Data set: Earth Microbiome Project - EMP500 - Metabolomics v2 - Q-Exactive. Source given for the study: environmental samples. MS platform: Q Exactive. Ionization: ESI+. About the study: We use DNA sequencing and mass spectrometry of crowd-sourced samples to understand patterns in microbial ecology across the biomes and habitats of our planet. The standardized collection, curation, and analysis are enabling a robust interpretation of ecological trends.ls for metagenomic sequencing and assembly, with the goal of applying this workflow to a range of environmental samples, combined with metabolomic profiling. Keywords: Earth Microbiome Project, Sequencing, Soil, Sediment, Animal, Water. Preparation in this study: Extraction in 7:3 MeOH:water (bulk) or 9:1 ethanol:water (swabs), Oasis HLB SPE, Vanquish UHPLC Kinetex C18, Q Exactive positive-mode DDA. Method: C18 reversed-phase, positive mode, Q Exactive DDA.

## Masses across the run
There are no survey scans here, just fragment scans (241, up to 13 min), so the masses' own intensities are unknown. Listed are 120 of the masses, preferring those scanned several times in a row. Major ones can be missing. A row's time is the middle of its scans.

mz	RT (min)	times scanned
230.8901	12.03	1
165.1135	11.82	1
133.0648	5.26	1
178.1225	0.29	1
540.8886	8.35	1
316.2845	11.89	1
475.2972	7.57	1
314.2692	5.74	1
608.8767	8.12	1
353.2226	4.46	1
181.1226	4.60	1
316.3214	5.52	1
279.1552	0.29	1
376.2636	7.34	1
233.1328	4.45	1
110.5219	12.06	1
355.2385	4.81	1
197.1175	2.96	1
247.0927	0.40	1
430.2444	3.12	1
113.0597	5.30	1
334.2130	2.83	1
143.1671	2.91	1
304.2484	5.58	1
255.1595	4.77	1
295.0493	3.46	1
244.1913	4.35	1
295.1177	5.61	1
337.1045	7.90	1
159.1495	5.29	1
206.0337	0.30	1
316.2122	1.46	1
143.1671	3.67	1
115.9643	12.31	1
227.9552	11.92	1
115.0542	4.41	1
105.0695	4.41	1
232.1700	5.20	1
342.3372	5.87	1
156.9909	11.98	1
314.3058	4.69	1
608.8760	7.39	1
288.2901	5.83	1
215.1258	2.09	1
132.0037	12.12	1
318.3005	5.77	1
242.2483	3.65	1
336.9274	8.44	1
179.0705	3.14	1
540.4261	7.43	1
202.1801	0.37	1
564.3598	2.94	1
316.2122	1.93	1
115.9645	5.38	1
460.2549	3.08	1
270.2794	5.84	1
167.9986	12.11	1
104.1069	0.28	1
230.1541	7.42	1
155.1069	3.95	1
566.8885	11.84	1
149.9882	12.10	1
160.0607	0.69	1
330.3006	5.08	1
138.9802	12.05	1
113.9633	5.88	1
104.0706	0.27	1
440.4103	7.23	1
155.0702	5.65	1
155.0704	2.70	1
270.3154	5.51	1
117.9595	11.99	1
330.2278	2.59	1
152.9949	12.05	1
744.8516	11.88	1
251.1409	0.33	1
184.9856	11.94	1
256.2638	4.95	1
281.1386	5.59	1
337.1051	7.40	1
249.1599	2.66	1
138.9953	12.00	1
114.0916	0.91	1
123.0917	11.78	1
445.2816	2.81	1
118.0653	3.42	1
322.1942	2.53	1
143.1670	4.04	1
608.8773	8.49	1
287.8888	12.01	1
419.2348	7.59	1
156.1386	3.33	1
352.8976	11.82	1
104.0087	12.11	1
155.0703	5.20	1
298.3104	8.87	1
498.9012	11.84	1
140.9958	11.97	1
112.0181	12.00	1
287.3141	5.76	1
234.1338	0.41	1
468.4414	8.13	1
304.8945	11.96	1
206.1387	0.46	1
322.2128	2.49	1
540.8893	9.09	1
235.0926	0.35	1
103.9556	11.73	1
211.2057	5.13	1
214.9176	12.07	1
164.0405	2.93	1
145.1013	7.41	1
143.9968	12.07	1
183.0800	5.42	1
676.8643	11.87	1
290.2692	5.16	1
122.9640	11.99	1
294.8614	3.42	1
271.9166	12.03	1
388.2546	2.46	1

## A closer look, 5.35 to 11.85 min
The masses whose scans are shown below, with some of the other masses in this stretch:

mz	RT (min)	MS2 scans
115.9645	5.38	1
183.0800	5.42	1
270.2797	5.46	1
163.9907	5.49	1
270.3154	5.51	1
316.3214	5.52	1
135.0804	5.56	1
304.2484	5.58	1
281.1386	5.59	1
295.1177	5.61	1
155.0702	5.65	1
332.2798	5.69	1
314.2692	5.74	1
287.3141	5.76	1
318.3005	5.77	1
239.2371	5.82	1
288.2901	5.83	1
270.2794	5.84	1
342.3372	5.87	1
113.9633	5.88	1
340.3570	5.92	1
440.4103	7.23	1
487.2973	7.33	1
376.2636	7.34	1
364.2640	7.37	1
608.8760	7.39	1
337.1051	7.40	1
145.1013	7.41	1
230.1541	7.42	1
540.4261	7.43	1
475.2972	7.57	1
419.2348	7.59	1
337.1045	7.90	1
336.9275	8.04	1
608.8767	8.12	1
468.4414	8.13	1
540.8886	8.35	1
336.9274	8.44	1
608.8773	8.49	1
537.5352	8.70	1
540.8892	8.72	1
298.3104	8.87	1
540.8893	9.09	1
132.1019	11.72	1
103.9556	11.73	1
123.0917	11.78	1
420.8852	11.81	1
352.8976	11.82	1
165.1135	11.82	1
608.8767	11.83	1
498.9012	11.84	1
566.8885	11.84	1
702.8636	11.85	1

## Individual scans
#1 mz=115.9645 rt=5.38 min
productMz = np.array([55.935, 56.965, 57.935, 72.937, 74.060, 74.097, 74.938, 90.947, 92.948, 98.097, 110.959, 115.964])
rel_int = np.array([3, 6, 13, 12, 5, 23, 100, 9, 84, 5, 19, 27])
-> Reads as inorganic or metal-containing ion. Estimated probability 0.80.

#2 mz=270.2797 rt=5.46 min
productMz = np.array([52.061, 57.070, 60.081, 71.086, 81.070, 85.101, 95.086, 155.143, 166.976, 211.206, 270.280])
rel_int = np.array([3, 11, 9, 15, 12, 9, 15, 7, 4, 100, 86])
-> [M]+ of C17H36NO; best candidate, uncertain: trimethyl(5-oxotetradecyl)azanium, CCCCCCCCCC(=O)CCCC[N+](C)(C)C. Estimated probability 0.55.
Annotated peaks: 270.280 = C17H36NO+ (precursor) | 211.206 = C14H27O+ loss of C3H9N | 155.143 = C10H19O+ | 95.086 = C7H11+ | 85.101 = C6H13+ | 81.070 = C6H9+ | 71.086 = C5H11+ | 60.081 = C3H10N+ | 57.070 = C4H9+
Ranked candidates for C17H36NO [M]+: 55% trimethyl(5-oxotetradecyl)azanium, CCCCCCCCCC(=O)CCCC[N+](C)(C)C | 45% something else

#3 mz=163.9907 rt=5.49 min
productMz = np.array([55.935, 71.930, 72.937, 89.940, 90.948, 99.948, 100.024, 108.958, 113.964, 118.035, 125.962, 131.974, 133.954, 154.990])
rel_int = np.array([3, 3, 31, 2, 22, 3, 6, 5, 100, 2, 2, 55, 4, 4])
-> Reads as inorganic or metal-containing ion. Estimated probability 0.80.

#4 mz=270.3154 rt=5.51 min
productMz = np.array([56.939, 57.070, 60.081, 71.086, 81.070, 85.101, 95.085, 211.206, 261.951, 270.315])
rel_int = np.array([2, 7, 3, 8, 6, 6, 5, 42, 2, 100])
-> Best ion formula, uncertain: C18H40N+.

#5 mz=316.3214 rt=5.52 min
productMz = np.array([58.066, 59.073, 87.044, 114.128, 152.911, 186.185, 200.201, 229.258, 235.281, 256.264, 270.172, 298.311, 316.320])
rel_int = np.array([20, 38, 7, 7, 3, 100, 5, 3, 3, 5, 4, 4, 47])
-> Ion formula C19H42NO2+; adduct and structure open. Estimated probability 0.99.
Annotated peaks: 316.320 = C19H42NO2+ (precursor) | 298.311 = C19H40NO+ loss of H2O | 256.264 = C16H34NO+ loss of C3H8O | 200.201 = C12H26NO+ | 186.185 = C11H24NO+ | 114.128 = C7H16N+ | 87.044 = C4H7O2+ | 58.066 = C3H8N+

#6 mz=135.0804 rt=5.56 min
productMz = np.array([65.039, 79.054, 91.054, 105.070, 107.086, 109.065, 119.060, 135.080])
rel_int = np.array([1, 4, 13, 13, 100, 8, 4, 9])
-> Ion formula C9H11O+; adduct and structure open. Estimated probability 1.00.
Annotated peaks: 135.080 = C9H11O+ (precursor) | 109.065 = C7H9O+ loss of C2H2 | 107.086 = C8H11+ loss of CO | 105.070 = C8H9+ loss of CH2O | 91.054 = C7H7+ loss of C2H4O

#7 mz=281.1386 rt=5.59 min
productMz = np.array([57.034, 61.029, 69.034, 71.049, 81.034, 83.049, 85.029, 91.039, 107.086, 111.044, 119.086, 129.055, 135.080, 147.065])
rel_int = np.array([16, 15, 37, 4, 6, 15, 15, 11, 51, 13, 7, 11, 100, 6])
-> Ion formula C15H21O5+; adduct and structure open. Estimated probability 1.00.
Annotated peaks: 147.065 = C6H11O4+ | 135.080 = C9H11O+ | 129.055 = C6H9O3+ | 119.086 = C9H11+ | 111.044 = C6H7O2+ | 107.086 = C8H11+ | 91.039 = C3H7O3+ | 85.029 = C4H5O2+ | 83.049 = C5H7O+ | 81.034 = C5H5O+ | 69.034 = C4H5O+ | 61.029 = C2H5O2+ | 57.034 = C3H5O+
Ranked candidates for C15H22O6 [M+H-H2O]+: 27% Cc1ccc(C2OC(CO)C(O)C(C(O)CO)O2)cc1C | 9% Cc1ccc(C2OCC(O)C(C(O)C(O)CO)O2)cc1C | 7% Cc1ccc(C2OCC(O)C(C(O)C(O)CO)O2)c(C)c1 | 57% something else

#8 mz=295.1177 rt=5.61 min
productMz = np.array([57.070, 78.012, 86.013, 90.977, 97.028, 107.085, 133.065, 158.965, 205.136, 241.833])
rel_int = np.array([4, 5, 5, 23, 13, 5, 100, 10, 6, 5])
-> Ion formula C15H19O6+; adduct and structure open. A better scan would help confirm this. Estimated probability 0.93.
Annotated peaks: 133.065 = C9H9O+ | 107.085 = C8H11+ | 97.028 = C5H5O2+ | 57.070 = C4H9+

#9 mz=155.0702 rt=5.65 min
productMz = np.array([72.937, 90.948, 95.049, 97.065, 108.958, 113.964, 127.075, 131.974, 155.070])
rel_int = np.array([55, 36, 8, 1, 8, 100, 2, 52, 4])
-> Ion formula C8H11O3+; adduct and structure open. Some main peaks are unassigned, so the spectrum may be mixed.

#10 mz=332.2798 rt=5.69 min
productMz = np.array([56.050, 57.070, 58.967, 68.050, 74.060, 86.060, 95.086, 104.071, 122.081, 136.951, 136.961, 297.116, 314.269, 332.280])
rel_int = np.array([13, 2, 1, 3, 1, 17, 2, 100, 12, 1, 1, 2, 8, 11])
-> Ion C18H38NO4+, likely [M+H]+ of C18H37NO4; structure open. Estimated probability 0.99.
Annotated peaks: 332.280 = C18H38NO4+ (precursor) | 314.269 = C18H36NO3+ loss of H2O | 122.081 = C4H12NO3+ | 104.071 = C4H10NO2+ | 86.060 = C4H8NO+ | 56.050 = C3H6N+
Ranked candidates for C18H37NO4 [M+H]+: 42% [bis(2-hydroxyethyl)amino] tetradecanoate, CCCCCCCCCCCCCC(=O)ON(CCO)CCO | 5% CCCCCCCCCCCCCC(=O)OCC(N)(CO)CO (in silico) | 53% something else

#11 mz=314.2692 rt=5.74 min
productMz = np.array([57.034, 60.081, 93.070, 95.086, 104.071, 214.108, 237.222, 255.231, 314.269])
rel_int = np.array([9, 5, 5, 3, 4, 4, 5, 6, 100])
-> Ion formula C18H36NO3+; adduct and structure open. Estimated probability 0.98.
Annotated peaks: 314.269 = C18H36NO3+ (precursor) | 255.231 = C16H31O2+ loss of C2H5NO | 237.222 = C16H29O+ loss of C2H7NO2 | 104.071 = C4H10NO2+ | 95.086 = C7H11+ | 93.070 = C7H9+ | 60.081 = C3H10N+ | 57.034 = C3H5O+

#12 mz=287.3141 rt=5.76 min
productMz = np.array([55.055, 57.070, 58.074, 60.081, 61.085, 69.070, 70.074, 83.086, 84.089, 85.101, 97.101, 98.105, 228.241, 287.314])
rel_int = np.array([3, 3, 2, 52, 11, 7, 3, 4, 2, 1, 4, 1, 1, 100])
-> Small ions: 83.086 C6H11+, 69.070 C5H9+, 60.081 C3H10N+, 57.070 C4H9+. No formula scored well. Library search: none.

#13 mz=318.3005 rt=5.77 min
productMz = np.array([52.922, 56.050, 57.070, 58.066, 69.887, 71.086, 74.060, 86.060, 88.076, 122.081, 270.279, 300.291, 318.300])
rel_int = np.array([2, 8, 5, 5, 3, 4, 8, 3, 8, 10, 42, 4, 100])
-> Tentatively N,N-bis(2-hydroxyethyl)tetradecan-1-amine oxide, CCCCCCCCCCCCCC[N+]([O-])(CCO)CCO or a related isomer (C18H39NO3, [M+H]+). Estimated probability 0.68. Likely class: Organonitrogen compounds.
Annotated peaks: 318.300 = C18H40NO3+ (precursor) | 300.291 = C18H38NO2+ loss of H2O | 270.279 = C17H36NO+ loss of CH4O2 | 122.081 = C4H12NO3+ | 88.076 = C4H10NO+ | 86.060 = C4H8NO+ | 74.060 = C3H8NO+ | 71.086 = C5H11+ | 58.066 = C3H8N+ | 57.070 = C4H9+ | 56.050 = C3H6N+

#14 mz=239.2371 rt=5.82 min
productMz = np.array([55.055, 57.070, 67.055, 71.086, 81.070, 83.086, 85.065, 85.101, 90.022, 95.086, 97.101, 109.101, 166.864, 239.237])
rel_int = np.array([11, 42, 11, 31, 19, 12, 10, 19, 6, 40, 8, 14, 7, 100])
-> Ion formula C16H31O+; adduct and structure open. Estimated probability 1.00. Likely class: Fatty Acyls.
Annotated peaks: 239.237 = C16H31O+ (precursor) | 109.101 = C8H13+ | 97.101 = C7H13+ | 95.086 = C7H11+ | 85.101 = C6H13+ | 85.065 = C5H9O+ | 83.086 = C6H11+ | 81.070 = C6H9+ | 71.086 = C5H11+ | 67.055 = C5H7+ | 57.070 = C4H9+ | 55.055 = C4H7+

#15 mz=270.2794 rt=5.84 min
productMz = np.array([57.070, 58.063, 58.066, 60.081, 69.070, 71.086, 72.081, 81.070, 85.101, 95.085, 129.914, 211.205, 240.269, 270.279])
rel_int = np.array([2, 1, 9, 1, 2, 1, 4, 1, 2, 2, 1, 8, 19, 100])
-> Ion formula C17H36NO+; adduct and structure open. Estimated probability 0.99.
Annotated peaks: 270.279 = C17H36NO+ (precursor) | 240.269 = C16H34N+ loss of CH2O | 211.205 = C14H27O+ loss of C3H9N | 95.085 = C7H11+ | 85.101 = C6H13+ | 81.070 = C6H9+ | 72.081 = C4H10N+ | 71.086 = C5H11+ | 69.070 = C5H9+ | 60.081 = C3H10N+ | 58.066 = C3H8N+ | 57.070 = C4H9+
Ranked candidates for C17H36NO [M]+: 26% trimethyl(3-oxotetradecyl)azanium, CCCCCCCCCCCC(=O)CC[N+](C)(C)C | 14% trimethyl(5-oxotetradecyl)azanium, CCCCCCCCCC(=O)CCCC[N+](C)(C)C | 4% CCCCCCCCCCC(=O)CCC[N+](C)(C)C (in silico) | 56% something else

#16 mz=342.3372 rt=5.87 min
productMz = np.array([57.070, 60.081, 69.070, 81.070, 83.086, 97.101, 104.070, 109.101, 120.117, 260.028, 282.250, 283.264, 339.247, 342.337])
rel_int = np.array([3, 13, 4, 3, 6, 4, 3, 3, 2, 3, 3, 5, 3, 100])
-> Best ion formula, uncertain: C21H44NO2+. Estimated probability 0.74.
Annotated peaks: 342.337 = C21H44NO2+ (precursor) | 283.264 = C18H35O2+ loss of C3H9N | 109.101 = C8H13+ | 104.070 = C4H10NO2+ | 97.101 = C7H13+ | 83.086 = C6H11+ | 81.070 = C6H9+ | 69.070 = C5H9+ | 60.081 = C3H10N+ | 57.070 = C4H9+
Ranked candidates: 10% (1-ethoxy-1-oxohexadecan-2-yl)-trimethylazanium, CCCCCCCCCCCCCCC(C(=O)OCC)[N+](C)(C)C as [M]+ | 9% hexadecanoylcholine, CCCCCCCCCCCCCCCC(=O)OCC[N+](C)(C)C as [M]+ | 3% 12-hydroxy-N-propyloctadecanamide, CCCCCCC(O)CCCCCCCCCCC(=O)NCCC as [M+H]+ | 78% something else

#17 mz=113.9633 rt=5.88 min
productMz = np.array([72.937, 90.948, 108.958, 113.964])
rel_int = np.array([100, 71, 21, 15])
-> Likely iron adduct ion: FeC2H4NO+. Estimated probability 0.97.

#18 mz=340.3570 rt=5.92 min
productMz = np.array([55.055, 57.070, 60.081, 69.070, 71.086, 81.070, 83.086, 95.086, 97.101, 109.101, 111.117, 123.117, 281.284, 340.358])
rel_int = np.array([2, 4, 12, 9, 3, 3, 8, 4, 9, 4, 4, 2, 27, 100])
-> Best ion formula, uncertain: C22H46NO+. Estimated probability 0.84.
Annotated peaks: 340.358 = C22H46NO+ (precursor) | 281.284 = C19H37O+ loss of C3H9N | 123.117 = C9H15+ | 111.117 = C8H15+ | 109.101 = C8H13+ | 97.101 = C7H13+ | 95.086 = C7H11+ | 83.086 = C6H11+ | 81.070 = C6H9+ | 71.086 = C5H11+ | 69.070 = C5H9+ | 60.081 = C3H10N+ | 57.070 = C4H9+ | 55.055 = C4H7+
Ranked candidates for C22H45NO [M+H]+: 10% Docosanamide, CCCCCCCCCCCCCCCCCCCCCC(N)=O | 90% something else

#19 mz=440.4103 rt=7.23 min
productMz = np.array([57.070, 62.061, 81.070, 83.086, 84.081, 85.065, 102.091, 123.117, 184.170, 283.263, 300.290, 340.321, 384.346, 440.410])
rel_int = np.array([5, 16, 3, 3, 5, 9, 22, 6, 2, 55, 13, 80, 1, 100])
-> Ion C27H54NO3+, likely [M+H]+ of C27H53NO3; structure open. Estimated probability 0.98.
Annotated peaks: 440.410 = C27H54NO3+ (precursor) | 340.321 = C21H42NO2+ | 300.290 = C18H38NO2+ | 283.263 = C18H35O2+ | 123.117 = C9H15+ | 102.091 = C5H12NO+ | 85.065 = C5H9O+ | 84.081 = C5H10N+ | 62.061 = C2H8NO+ | 57.070 = C4H9+
Ranked candidates for C27H53NO3 [M+H]+: 20% CCCCCCCCCCCCCCCC(=O)OCCN1C(C)(C)CC(O)CC1(C)C (in silico) | 80% something else

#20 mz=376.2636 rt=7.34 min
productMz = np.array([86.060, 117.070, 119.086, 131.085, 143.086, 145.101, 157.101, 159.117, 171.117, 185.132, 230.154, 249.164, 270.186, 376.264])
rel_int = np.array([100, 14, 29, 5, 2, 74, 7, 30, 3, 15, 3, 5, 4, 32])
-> Best ion formula, uncertain: C26H34NO+. Estimated probability 0.58.
Annotated peaks: 376.264 = C26H34NO+ (precursor) | 270.186 = C18H24NO+ | 249.164 = C19H21+ | 185.132 = C14H17+ | 159.117 = C12H15+ | 157.101 = C12H13+ | 145.101 = C11H13+ | 131.085 = C10H11+ | 119.086 = C9H11+ | 117.070 = C9H9+ | 86.060 = C4H8NO+

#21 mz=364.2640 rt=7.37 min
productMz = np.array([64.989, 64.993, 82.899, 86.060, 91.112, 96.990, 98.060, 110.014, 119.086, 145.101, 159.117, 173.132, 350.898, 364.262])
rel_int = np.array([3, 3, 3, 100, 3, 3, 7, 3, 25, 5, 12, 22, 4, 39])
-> Ion formula C25H34NO+; adduct and structure open. Estimated probability 0.96.
Annotated peaks: 364.262 = C25H34NO+ (precursor) | 173.132 = C13H17+ | 159.117 = C12H15+ | 145.101 = C11H13+ | 119.086 = C9H11+ | 98.060 = C5H8NO+ | 86.060 = C4H8NO+

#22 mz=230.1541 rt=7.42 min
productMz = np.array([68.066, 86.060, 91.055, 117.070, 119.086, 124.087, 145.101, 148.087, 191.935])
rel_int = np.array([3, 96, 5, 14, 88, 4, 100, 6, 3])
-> Ion formula C15H20NO+; adduct and structure open. Estimated probability 0.99.
Annotated peaks: 145.101 = C11H13+ loss of C4H7NO | 119.086 = C9H11+ | 117.070 = C9H9+ | 91.055 = C7H7+ | 86.060 = C4H8NO+

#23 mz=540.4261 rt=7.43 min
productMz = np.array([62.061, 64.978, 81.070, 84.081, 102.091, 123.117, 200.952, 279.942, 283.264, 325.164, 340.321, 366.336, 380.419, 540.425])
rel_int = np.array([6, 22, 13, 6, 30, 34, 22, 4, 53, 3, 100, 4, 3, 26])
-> Ion C31H58NO6+, likely [M+H]+ of C31H57NO6; structure open. Estimated probability 0.94. Likely class: Fatty Acyls.
Annotated peaks: 540.425 = C31H58NO6+ (precursor) | 366.336 = C23H44NO2+ | 340.321 = C21H42NO2+ | 283.264 = C18H35O2+ | 123.117 = C9H15+ | 102.091 = C5H12NO+ | 84.081 = C5H10N+ | 81.070 = C6H9+ | 62.061 = C2H8NO+
Ranked candidates for C31H57NO6 [M+H]+: 23% CCCCCCCCCCCCCCCC(=O)OCCN1C(C)(C)CC(OC(=O)CCC(=O)O)CC1(C)C (in silico) | 77% something else

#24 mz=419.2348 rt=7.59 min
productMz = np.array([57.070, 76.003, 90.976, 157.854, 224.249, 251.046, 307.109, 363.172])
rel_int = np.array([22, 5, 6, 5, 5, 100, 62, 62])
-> Ion formula C24H36O4P+; adduct and structure open. May be an in-source fragment. Estimated probability 0.99.
Annotated peaks: 363.172 = C20H28O4P+ loss of C4H8 | 307.109 = C16H20O4P+ | 251.046 = C12H12O4P+ | 57.070 = C4H9+

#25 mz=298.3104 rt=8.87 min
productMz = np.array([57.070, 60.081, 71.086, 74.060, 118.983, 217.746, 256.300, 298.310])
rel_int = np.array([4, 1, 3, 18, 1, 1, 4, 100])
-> Ion C19H40NO+, likely [M+H]+ of C19H39NO; structure open. Estimated probability 0.96.
Annotated peaks: 298.310 = C19H40NO+ (precursor) | 256.300 = C17H38N+ loss of C2H2O | 74.060 = C3H8NO+ | 71.086 = C5H11+ | 60.081 = C3H10N+ | 57.070 = C4H9+
Ranked candidates for C19H39NO [M+H]+: 18% N-hexadecyl-N-methylacetamide, CCCCCCCCCCCCCCCCN(C)C(C)=O | 82% something else

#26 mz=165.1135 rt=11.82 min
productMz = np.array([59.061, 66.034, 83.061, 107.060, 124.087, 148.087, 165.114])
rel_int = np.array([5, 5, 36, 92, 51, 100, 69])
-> Ion formula C8H13N4+; adduct and structure open. Estimated probability 1.00.
Annotated peaks: 165.114 = C8H13N4+ (precursor) | 148.087 = C8H10N3+ loss of NH3 | 124.087 = C6H10N3+ loss of C2H3N | 107.060 = C6H7N2+ loss of C2H6N2 | 83.061 = C4H7N2+ loss of C4H6N2 | 66.034 = C4H4N+ loss of C4H9N3 | 59.061 = C2H7N2+

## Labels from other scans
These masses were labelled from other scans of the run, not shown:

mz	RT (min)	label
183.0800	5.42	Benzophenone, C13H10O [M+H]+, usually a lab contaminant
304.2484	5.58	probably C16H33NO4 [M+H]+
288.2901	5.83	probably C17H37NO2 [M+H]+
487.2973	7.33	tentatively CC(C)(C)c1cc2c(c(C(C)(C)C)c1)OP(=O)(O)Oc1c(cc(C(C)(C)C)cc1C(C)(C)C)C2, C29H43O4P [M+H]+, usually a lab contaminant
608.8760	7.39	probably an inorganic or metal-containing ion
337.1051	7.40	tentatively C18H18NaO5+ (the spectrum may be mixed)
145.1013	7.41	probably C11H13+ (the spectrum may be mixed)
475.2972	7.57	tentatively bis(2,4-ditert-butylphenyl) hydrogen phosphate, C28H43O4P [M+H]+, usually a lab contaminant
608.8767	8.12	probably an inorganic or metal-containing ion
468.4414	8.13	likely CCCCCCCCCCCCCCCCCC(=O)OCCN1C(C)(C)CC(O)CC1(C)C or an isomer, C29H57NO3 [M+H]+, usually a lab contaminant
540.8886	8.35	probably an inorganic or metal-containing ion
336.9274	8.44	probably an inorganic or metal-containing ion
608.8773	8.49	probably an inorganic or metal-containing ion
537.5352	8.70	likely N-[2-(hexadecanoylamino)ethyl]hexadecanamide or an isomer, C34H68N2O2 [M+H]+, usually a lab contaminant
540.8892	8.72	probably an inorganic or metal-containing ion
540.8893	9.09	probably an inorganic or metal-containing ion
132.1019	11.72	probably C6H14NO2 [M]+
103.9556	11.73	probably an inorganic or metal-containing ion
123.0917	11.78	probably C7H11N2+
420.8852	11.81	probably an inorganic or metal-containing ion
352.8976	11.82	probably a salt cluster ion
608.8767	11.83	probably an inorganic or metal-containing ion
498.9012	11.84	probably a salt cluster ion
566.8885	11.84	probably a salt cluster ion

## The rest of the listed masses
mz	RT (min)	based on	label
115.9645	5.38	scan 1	probably an inorganic or metal-containing ion
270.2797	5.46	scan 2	tentatively trimethyl(5-oxotetradecyl)azanium, C17H36NO [M]+, usually a lab contaminant
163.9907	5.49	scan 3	probably an inorganic or metal-containing ion
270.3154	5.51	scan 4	tentatively C18H40N+
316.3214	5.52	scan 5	C19H42NO2+
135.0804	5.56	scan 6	C9H11O+
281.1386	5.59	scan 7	C15H21O5+
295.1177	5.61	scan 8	probably C15H19O6+
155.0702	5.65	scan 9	probably C8H11O3+ (the spectrum may be mixed)
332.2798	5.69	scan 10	probably C18H37NO4 [M+H]+
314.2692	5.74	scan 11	C18H36NO3+
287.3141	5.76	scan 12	unknown
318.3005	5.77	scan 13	tentatively N,N-bis(2-hydroxyethyl)tetradecan-1-amine oxide or an isomer, C18H39NO3 [M+H]+, usually a lab contaminant
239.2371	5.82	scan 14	C16H31O+
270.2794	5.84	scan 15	C17H36NO+
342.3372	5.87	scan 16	tentatively C21H44NO2+
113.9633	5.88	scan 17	probably an iron adduct ion
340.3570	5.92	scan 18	tentatively C22H46NO+
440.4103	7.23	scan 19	probably C27H53NO3 [M+H]+
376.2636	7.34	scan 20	tentatively C26H34NO+
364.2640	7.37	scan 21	C25H34NO+
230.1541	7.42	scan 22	C15H20NO+
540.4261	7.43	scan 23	probably C31H57NO6 [M+H]+
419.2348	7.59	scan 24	C24H36O4P+
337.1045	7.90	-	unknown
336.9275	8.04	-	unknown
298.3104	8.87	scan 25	probably C19H39NO [M+H]+
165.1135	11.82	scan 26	C8H13N4+
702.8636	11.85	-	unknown